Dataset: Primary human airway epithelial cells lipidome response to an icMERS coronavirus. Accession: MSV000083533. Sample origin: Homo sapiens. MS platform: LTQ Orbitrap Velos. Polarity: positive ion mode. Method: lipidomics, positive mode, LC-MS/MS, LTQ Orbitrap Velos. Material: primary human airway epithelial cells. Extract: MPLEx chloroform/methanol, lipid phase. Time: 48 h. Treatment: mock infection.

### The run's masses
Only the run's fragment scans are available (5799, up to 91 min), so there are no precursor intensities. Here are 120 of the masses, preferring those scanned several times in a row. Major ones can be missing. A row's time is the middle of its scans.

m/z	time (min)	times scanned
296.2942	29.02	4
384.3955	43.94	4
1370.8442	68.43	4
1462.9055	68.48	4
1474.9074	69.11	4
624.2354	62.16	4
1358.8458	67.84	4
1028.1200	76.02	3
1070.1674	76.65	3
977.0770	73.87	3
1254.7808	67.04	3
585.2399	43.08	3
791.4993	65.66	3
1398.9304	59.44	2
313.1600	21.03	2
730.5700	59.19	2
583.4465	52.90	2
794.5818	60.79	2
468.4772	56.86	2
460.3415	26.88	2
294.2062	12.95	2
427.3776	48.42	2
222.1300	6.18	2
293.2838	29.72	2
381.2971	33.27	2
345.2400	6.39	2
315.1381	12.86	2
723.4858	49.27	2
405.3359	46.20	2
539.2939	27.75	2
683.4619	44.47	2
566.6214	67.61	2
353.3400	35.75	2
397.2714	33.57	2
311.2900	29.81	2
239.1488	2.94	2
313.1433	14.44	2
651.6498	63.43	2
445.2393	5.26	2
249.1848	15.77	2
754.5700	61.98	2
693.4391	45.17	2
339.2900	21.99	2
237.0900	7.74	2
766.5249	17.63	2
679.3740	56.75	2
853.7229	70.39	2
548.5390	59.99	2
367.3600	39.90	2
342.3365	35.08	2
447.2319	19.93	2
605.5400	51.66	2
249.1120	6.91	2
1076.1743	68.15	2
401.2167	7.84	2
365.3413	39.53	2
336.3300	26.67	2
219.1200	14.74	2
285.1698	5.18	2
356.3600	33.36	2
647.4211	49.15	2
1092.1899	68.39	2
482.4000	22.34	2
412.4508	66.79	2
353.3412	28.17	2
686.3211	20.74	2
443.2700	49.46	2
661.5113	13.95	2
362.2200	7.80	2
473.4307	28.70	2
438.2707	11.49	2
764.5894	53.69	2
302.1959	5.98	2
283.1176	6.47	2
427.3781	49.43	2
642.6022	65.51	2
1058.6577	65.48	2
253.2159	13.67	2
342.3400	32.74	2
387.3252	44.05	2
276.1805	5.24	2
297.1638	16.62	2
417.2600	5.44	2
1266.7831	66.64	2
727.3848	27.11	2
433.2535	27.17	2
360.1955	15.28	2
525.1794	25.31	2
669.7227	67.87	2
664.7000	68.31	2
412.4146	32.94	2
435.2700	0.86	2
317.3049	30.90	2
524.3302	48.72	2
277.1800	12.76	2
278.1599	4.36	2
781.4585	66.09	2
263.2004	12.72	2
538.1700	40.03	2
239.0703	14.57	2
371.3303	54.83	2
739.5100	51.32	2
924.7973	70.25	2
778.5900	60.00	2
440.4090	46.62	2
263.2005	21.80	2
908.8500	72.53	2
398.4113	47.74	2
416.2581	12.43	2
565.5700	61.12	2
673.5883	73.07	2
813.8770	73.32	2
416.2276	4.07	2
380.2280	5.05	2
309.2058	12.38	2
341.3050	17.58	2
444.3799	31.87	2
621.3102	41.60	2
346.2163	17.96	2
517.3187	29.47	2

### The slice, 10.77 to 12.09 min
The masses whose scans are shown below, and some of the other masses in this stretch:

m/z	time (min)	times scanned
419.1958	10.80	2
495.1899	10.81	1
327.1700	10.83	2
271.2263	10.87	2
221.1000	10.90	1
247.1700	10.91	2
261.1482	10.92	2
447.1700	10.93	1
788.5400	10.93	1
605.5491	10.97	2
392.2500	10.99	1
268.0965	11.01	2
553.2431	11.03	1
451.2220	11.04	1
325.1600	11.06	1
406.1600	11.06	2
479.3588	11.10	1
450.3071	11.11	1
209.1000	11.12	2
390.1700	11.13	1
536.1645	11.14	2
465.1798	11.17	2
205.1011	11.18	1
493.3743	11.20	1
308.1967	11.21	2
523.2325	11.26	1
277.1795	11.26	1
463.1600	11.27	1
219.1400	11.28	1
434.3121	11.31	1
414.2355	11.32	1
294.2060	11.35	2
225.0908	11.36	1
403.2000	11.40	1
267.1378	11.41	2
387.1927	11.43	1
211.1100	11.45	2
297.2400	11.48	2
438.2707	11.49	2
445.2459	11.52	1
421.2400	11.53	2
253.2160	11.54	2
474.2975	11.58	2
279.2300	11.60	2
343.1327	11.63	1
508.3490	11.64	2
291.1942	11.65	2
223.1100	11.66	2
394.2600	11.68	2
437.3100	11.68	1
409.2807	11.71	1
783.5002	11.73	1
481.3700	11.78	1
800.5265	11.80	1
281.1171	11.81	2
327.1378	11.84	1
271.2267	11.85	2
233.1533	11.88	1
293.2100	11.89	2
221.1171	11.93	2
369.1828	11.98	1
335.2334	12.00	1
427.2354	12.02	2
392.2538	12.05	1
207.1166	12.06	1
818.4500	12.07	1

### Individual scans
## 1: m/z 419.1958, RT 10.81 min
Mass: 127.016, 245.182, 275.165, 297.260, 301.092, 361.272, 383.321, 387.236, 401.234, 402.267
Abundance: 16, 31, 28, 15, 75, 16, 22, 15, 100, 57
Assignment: Best ion formula, uncertain: C25H27N2O4+. Some main peaks are unassigned, so the spectrum may be mixed.

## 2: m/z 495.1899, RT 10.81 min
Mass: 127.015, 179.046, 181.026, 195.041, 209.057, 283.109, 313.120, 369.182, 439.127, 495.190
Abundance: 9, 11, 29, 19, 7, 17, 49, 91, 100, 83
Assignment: Neutral losses: C4H8 to 439.127. Ranked ion formulas (unconfirmed): C21H37O9P2+ 0.61. If right, neutral C21H36O9P2, [M+H]+. If C21H37O9P2+: assigned ions: 439.127 C17H29O9P2+, 369.182 C19H30O5P+, 313.120 C15H22O5P+, 283.109 C14H20O4P+, 209.057 C7H14O5P+, 195.041 C6H12O5P+, 181.026 C5H10O5P+, 179.046 C6H12O4P+, 127.015 C2H8O4P+. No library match.

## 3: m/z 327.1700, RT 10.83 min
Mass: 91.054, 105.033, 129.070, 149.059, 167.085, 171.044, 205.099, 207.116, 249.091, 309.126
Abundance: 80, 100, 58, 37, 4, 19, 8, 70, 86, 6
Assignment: Best ion formula, uncertain: C19H23N2O3+. This scan alone may not settle the call. Estimated probability 0.69.
Annotated peaks:
91.054 C7H7+
105.033 C7H5O+
129.070 C10H9+ loss of C9H14N2O3
149.059 C9H9O2+ loss of C10H14N2O
167.085 C13H11+ loss of C6H12N2O3
171.044 C11H7O2+ loss of C8H16N2O
207.116 C16H15+ loss of C3H8N2O3
249.091 C17H13O2+

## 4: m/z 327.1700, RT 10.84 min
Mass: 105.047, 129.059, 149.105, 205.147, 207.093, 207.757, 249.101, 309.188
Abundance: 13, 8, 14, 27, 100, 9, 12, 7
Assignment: Best ion formula, uncertain: C19H23N2O3+.

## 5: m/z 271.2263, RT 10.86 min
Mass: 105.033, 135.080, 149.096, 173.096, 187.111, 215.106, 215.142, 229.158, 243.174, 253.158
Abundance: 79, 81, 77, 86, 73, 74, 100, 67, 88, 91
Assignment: Best ion formula, uncertain: C16H31O3+. The call may need more than this one scan.

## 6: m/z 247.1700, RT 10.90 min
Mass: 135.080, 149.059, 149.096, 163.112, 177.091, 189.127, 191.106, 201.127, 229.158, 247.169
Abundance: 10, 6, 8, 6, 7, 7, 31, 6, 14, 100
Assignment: Composition C16H23O2+; not identified further. Estimated probability 1.00.
Annotated peaks:
135.080 C9H11O+ loss of C7H12O
149.059 C9H9O2+ loss of C7H14
149.096 C10H13O+ loss of C6H10O
163.112 C11H15O+ loss of C5H8O
177.091 C11H13O2+ loss of C5H10
189.127 C13H17O+ loss of C3H6O
191.106 C12H15O2+ loss of C4H8
201.127 C14H17O+ loss of C2H6O
229.158 C16H21O+ loss of H2O
247.169 C16H23O2+ precursor

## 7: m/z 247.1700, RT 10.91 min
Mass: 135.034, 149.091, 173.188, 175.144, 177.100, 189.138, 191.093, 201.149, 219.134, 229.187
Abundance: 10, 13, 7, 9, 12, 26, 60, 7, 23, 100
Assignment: Composition C16H23O2+; not identified further. This scan alone may not settle the call. Some main peaks are unassigned, so the spectrum may be mixed.

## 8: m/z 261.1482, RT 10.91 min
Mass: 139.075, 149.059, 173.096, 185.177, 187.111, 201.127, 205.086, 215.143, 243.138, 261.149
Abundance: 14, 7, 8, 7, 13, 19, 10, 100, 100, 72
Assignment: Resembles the [M+H-H2O]+ spectrum of parthenolide (C=C1C(=O)OC2C1CCC(C)=CCCC1(C)OC21, m/z 231.1380); the precursor differs by +CH2O. 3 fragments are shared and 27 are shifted. Ion formula C16H21O3+. The scaffold is a hypothesis.
Annotated peaks:
149.059 C9H9O2+ loss of C7H12O
173.096 C12H13O+ loss of C4H8O2
187.111 C13H15O+ loss of C3H6O2
201.127 C14H17O+ loss of C2H4O2
205.086 C12H13O3+ loss of C4H8
215.143 C15H19O+ loss of CH2O2
243.138 C16H19O2+ loss of H2O
261.149 C16H21O3+ precursor

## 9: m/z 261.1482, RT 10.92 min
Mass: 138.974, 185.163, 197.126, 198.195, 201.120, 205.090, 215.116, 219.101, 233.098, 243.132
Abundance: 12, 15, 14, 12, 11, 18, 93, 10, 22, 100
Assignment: Composition C16H21O3+; not identified further. This scan alone may not settle the call. Some main peaks are unassigned, so the spectrum may be mixed.

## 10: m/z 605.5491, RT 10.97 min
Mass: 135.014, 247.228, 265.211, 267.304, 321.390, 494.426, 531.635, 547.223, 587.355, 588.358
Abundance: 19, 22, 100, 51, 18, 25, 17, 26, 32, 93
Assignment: Composition C39H73O4+; not identified further. This scan alone may not settle the call. Some main peaks are unassigned, so the spectrum may be mixed.

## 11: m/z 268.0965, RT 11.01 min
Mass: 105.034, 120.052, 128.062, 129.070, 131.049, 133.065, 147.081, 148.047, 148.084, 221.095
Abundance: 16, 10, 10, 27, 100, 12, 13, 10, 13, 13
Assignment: Best ion formula, uncertain: C16H14NO3+. Estimated probability 0.72.
Annotated peaks:
105.034 C7H5O+ loss of C9H9NO2
129.070 C10H9+ loss of C6H5NO3
131.049 C9H7O+ loss of C7H7NO2
133.065 C9H9O+ loss of C7H5NO2
147.081 C10H11O+ loss of C6H3NO2

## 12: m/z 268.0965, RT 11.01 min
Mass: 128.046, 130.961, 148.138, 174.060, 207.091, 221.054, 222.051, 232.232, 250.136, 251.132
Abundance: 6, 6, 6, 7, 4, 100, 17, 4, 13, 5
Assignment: Best ion formula, uncertain: C16H14NO3+. This scan alone may not settle the call. Some main peaks are unassigned, so the spectrum may be mixed.

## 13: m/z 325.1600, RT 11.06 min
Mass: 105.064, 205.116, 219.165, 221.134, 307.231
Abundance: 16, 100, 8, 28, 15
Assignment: Best ion formula, uncertain: C24H21O+. This scan alone may not settle the call. Some main peaks are unassigned, so the spectrum may be mixed.

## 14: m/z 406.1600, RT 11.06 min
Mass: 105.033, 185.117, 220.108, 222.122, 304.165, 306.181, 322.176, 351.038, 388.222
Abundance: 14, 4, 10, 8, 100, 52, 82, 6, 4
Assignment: Ranked ion formulas (unconfirmed): C19H24N3O7+ 0.72. If right, neutral C19H23N3O7, [M+H]+. If C19H24N3O7+: fragment formulas: 322.176 C16H24N3O4+, 306.181 C16H24N3O3+, 304.165 C16H22N3O3+, 222.122 C11H16N3O2+, 220.108 C11H14N3O2+, 185.117 C10H17O3+, 105.033 C7H5O+. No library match.

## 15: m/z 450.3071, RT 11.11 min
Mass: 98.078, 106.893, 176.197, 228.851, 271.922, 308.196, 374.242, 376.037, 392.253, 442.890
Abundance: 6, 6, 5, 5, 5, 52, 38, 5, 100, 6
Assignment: No confident formula. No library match.

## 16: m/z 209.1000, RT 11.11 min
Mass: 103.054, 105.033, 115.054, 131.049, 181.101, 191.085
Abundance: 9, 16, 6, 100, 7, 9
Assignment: Small ions: 103.054 C8H7+. Ranked ion formulas (unconfirmed): C12H17OS+ 0.27. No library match.

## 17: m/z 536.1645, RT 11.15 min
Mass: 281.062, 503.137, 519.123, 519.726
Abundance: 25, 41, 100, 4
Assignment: Likely siloxane background ion. This scan alone may not settle the call. Estimated probability 0.93.

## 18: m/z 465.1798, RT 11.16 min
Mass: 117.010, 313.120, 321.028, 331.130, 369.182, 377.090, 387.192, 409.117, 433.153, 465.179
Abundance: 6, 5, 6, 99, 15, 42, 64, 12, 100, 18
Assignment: Neutral losses: CH4O to 433.153, C4H8 to 409.117. Ranked ion formulas (unconfirmed): C20H35O8P2+ 0.57. If right, neutral C20H34O8P2, [M+H]+. If C20H35O8P2+: assigned ions: 433.153 C19H31O7P2+, 409.117 C16H27O8P2+, 377.090 C15H23O7P2+, 369.182 C19H30O5P+, 321.028 C11H15O7P2+, 313.120 C15H22O5P+. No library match.

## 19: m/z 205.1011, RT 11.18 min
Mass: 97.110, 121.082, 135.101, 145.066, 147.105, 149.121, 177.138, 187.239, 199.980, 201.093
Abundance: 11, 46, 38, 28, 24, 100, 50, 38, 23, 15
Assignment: Best ion formula, uncertain: C16H13+. Another ion of the same compound would help confirm this. Some main peaks are unassigned, so the spectrum may be mixed.

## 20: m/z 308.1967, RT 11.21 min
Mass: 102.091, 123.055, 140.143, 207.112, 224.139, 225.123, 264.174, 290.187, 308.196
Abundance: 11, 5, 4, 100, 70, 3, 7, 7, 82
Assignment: C16H26N3O3+; most likely C16H25N3O3 as [M+H]+. No structure assigned. Estimated probability 0.98.
Annotated peaks:
102.091 C5H12NO+
123.055 C6H7N2O+ loss of C10H19NO2
140.143 C9H18N+ loss of C7H8N2O3
207.112 C11H15N2O2+ loss of C5H11NO
224.139 C11H18N3O2+ loss of C5H8O
290.187 C16H24N3O2+ loss of H2O
308.196 C16H26N3O3+ precursor

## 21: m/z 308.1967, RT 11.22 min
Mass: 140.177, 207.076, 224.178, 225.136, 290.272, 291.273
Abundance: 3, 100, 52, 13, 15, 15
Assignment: C16H26N3O3+; most likely C16H25N3O3 as [M+H]+. No structure assigned. This scan alone may not settle the call. Estimated probability 0.91.
Annotated peaks:
207.076 C10H11N2O3+ loss of C6H15N
225.136 C12H19NO3+•

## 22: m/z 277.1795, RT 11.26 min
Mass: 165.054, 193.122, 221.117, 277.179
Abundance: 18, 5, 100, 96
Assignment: Composition C17H25O3+; not identified further. Estimated probability 1.00.
Annotated peaks:
165.054 C9H9O3+ loss of C8H16
193.122 C12H17O2+ loss of C5H8O
221.117 C13H17O3+ loss of C4H8
277.179 C17H25O3+ precursor

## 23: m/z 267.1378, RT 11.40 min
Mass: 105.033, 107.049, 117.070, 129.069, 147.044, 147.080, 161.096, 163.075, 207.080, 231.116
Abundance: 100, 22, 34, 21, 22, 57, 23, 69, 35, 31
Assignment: Composition C18H19O2+; not identified further. Estimated probability 0.99.
Annotated peaks:
105.033 C7H5O+ loss of C11H14O
107.049 C7H7O+ loss of C11H12O
117.070 C9H9+ loss of C9H10O2
129.069 C10H9+ loss of C8H10O2
147.044 C9H7O2+ loss of C9H12
147.080 C10H11O+ loss of C8H8O
161.096 C11H13O+ loss of C7H6O
163.075 C10H11O2+ loss of C8H8
207.080 C15H11O+ loss of C3H8O
231.116 C18H15+ loss of 2 H2O

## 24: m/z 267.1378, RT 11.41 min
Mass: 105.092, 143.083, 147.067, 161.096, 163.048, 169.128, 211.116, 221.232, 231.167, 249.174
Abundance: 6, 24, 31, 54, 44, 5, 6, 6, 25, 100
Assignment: Composition C18H19O2+; not identified further. This scan alone may not settle the call. Some main peaks are unassigned, so the spectrum may be mixed.

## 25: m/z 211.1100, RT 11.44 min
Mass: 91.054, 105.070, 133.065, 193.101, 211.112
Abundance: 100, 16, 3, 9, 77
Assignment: Small ions: 105.070 C8H9+, 91.054 C7H7+. Ranked ion formulas (unconfirmed): C8H20O4P+ 0.48. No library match.

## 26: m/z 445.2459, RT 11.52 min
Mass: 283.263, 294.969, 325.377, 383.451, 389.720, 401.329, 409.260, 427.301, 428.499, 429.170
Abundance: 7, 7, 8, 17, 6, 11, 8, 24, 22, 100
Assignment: Likely siloxane background ion. This scan alone may not settle the call. Estimated probability 0.83.

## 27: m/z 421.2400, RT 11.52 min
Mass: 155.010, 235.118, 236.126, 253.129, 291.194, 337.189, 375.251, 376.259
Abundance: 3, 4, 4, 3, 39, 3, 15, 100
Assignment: Ranked ion formulas (unconfirmed): C24H37O4S+ 0.16. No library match.

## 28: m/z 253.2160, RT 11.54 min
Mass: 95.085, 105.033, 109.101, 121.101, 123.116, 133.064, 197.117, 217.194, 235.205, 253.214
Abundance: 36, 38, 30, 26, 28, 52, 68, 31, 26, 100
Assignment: Neutral losses: H2O to 235.205, 2 H2O to 217.194. Small ions: 123.116 C9H15+, 121.101 C9H13+, 109.101 C8H13+, 95.085 C7H11+. No confident formula. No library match.

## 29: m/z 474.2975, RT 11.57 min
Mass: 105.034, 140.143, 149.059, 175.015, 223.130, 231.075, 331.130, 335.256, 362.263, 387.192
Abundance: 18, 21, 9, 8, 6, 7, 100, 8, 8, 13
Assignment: Small ions: 140.143 C9H18N+. No confident formula. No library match.

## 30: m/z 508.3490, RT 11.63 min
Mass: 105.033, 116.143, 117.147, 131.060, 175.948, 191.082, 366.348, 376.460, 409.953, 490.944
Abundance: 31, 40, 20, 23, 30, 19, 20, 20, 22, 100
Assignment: Small ions: 131.060 C8H7N2+, 116.143 C7H18N+. No confident formula. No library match.

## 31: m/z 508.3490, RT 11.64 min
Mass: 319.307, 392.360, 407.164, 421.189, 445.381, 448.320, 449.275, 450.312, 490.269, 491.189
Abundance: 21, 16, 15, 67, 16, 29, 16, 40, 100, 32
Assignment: Neutral losses: C3H9N to 449.275. No confident formula. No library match.

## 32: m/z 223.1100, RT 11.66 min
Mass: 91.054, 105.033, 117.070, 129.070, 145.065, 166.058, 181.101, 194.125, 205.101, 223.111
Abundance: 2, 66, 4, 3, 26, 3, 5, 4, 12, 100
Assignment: C16H15O+; most likely C16H14O as [M+H]+. No structure assigned. Estimated probability 0.86.
Chance of each structure for C16H14O [M+H]+:
Dypnone, CC(=CC(=O)c1ccccc1)c1ccccc1: 0.07
3-(4-methylphenyl)-1-phenylprop-2-en-1-one, Cc1ccc(C=CC(=O)c2ccccc2)cc1: 0.07
3-cyclohepta-1,3,6-trien-1-yl-1-phenylprop-2-en-1-one, O=C(C=CC1=CC=CCC=C1)c1ccccc1: 0.07
3-cyclohepta-1,4,6-trien-1-yl-1-phenylprop-2-en-1-one, O=C(C=CC1=CCC=CC=C1)c1ccccc1: 0.03
not listed: 0.76
Annotated peaks:
105.033 C7H5O+ loss of C9H10
117.070 C9H9+ loss of C7H6O
145.065 C10H9O+ loss of C6H6
181.101 C14H13+ loss of C2H2O
205.101 C16H13+ loss of H2O
223.111 C16H15O+ precursor

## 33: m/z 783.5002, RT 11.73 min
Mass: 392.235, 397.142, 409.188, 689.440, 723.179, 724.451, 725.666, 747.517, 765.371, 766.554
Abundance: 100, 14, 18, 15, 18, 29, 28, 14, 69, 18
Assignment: Best ion formula, uncertain: C44H72NaO10+.

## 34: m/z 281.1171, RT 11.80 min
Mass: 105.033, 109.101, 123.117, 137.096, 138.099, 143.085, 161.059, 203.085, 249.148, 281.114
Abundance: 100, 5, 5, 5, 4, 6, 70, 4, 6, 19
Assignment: C18H17O3+; most likely C18H16O3 as [M+H]+. No structure assigned. Estimated probability 0.88.
Chance of each structure for C18H16O3 [M+H]+:
5-(4-methoxyphenyl)-1-phenylpent-4-ene-1,3-dione, COc1ccc(C=CC(=O)CC(=O)c2ccccc2)cc1: 0.10
2-methyl-1,5-diphenylpentane-1,3,5-trione, CC(C(=O)CC(=O)c1ccccc1)C(=O)c1ccccc1: 0.03
not listed: 0.87
Annotated peaks:
105.033 C7H5O+ loss of C11H12O2
143.085 C11H11+ loss of C7H6O3
161.059 C10H9O2+ loss of C8H8O
281.114 C18H17O3+ precursor

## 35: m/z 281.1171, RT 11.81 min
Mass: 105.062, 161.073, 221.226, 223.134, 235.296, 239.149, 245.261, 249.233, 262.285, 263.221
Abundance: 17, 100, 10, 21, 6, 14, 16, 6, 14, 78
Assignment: Composition C18H17O3+; not identified further. This scan alone may not settle the call. Some main peaks are unassigned, so the spectrum may be mixed.

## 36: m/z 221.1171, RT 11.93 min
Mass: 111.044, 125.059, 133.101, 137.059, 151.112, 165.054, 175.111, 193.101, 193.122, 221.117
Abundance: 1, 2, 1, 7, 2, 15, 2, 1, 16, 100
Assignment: Composition C13H17O3+; not identified further. Estimated probability 1.00.
Annotated peaks:
125.059 C7H9O2+ loss of C6H8O
133.101 C10H13+ loss of C3H4O3
137.059 C8H9O2+ loss of C5H8O
151.112 C10H15O+ loss of C3H2O2
165.054 C9H9O3+ loss of C4H8
175.111 C12H15O+ loss of CH2O2
193.122 C12H17O2+ loss of CO
221.117 C13H17O3+ precursor

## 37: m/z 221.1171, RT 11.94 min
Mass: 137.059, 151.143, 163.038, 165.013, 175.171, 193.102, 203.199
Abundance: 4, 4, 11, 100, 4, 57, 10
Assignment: Composition C13H17O3+; not identified further. This scan alone may not settle the call. Some main peaks are unassigned, so the spectrum may be mixed.

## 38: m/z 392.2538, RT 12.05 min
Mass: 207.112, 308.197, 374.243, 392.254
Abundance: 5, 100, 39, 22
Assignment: C21H34N3O4+; most likely C21H33N3O4 as [M+H]+. No structure assigned. Estimated probability 0.99. Class: Benzene and substituted derivatives.
Chance of each structure for C21H33N3O4 [M+H]+:
CC(C)(C)C(=O)Nc1cc(NC(=O)C(C)(C)C)c(O)c(NC(=O)C(C)(C)C)c1 (in silico): 0.04
CC(C)CC(=O)Nc1cc(NC(=O)CC(C)C)c(O)c(NC(=O)CC(C)C)c1 (in silico): 0.04
CCCCC(=O)Nc1cc(NC(=O)CCCC)c(O)c(NC(=O)CCCC)c1 (in silico): 0.03
not listed: 0.89
Annotated peaks:
207.112 C11H15N2O2+ loss of C10H19NO2
308.197 C16H26N3O3+ loss of C5H8O
374.243 C21H32N3O3+ loss of H2O
392.254 C21H34N3O4+ precursor

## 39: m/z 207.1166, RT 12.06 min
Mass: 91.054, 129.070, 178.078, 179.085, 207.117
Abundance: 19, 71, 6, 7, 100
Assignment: Composition C16H15+; not identified further. Estimated probability 1.00.
Annotated peaks:
91.054 C7H7+ loss of C9H8
129.070 C10H9+ loss of C6H6
179.085 C14H11+ loss of C2H4
207.117 C16H15+ precursor

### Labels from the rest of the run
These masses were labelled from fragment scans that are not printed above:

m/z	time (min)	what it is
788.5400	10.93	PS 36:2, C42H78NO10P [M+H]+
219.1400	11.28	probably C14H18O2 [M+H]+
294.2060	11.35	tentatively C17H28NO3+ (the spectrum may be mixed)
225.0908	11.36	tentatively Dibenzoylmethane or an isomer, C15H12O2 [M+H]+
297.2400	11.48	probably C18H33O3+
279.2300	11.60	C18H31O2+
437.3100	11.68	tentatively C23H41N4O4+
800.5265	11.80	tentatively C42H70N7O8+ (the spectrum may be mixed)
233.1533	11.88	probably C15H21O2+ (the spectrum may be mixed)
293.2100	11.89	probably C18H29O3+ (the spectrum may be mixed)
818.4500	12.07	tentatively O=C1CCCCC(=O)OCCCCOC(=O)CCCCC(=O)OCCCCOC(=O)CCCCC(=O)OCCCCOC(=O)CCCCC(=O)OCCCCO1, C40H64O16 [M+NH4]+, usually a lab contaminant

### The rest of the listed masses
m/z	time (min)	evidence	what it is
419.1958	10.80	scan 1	tentatively C25H27N2O4+ (the spectrum may be mixed)
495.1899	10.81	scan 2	unassigned
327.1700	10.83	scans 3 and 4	tentatively C19H23N2O3+
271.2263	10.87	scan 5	tentatively C16H31O3+
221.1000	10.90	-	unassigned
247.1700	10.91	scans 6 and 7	C16H23O2+
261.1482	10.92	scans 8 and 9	C16H21O3+
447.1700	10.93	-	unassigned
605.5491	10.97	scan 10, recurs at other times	probably C39H73O4+ (the spectrum may be mixed) (perhaps background, or a peak's tail)
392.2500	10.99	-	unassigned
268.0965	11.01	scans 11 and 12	tentatively C16H14NO3+
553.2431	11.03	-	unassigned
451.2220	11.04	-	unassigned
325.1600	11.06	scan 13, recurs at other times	tentatively C24H21O+ (the spectrum may be mixed) (perhaps background, or a peak's tail)
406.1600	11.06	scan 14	unassigned
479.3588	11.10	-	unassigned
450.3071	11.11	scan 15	unassigned
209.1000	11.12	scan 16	unassigned
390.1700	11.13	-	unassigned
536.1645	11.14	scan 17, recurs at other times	probably a siloxane background ion (perhaps background, or a peak's tail)
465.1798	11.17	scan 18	unassigned
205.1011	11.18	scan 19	tentatively C16H13+ (the spectrum may be mixed)
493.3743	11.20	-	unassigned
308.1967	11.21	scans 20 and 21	probably C16H25N3O3 [M+H]+
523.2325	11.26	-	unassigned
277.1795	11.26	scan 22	C17H25O3+
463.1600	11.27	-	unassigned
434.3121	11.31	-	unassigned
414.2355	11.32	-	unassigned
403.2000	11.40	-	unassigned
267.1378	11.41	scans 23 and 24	C18H19O2+
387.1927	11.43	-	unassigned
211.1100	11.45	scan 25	unassigned
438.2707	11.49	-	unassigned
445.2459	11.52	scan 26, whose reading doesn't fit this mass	unassigned
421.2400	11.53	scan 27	unassigned
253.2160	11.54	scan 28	unassigned
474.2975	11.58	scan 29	unassigned
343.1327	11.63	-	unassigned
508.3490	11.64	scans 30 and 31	unassigned
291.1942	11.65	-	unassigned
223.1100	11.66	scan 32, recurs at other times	probably C16H14O [M+H]+ (perhaps background, or a peak's tail)
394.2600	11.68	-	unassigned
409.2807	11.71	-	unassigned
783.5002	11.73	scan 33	tentatively C44H72NaO10+
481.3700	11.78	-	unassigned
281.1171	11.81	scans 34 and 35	probably C18H16O3 [M+H]+
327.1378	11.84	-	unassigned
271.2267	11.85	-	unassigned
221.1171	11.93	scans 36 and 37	C13H17O3+
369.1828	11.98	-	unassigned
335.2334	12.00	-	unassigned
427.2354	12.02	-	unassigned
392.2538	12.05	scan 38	probably C21H33N3O4 [M+H]+
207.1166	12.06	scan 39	C16H15+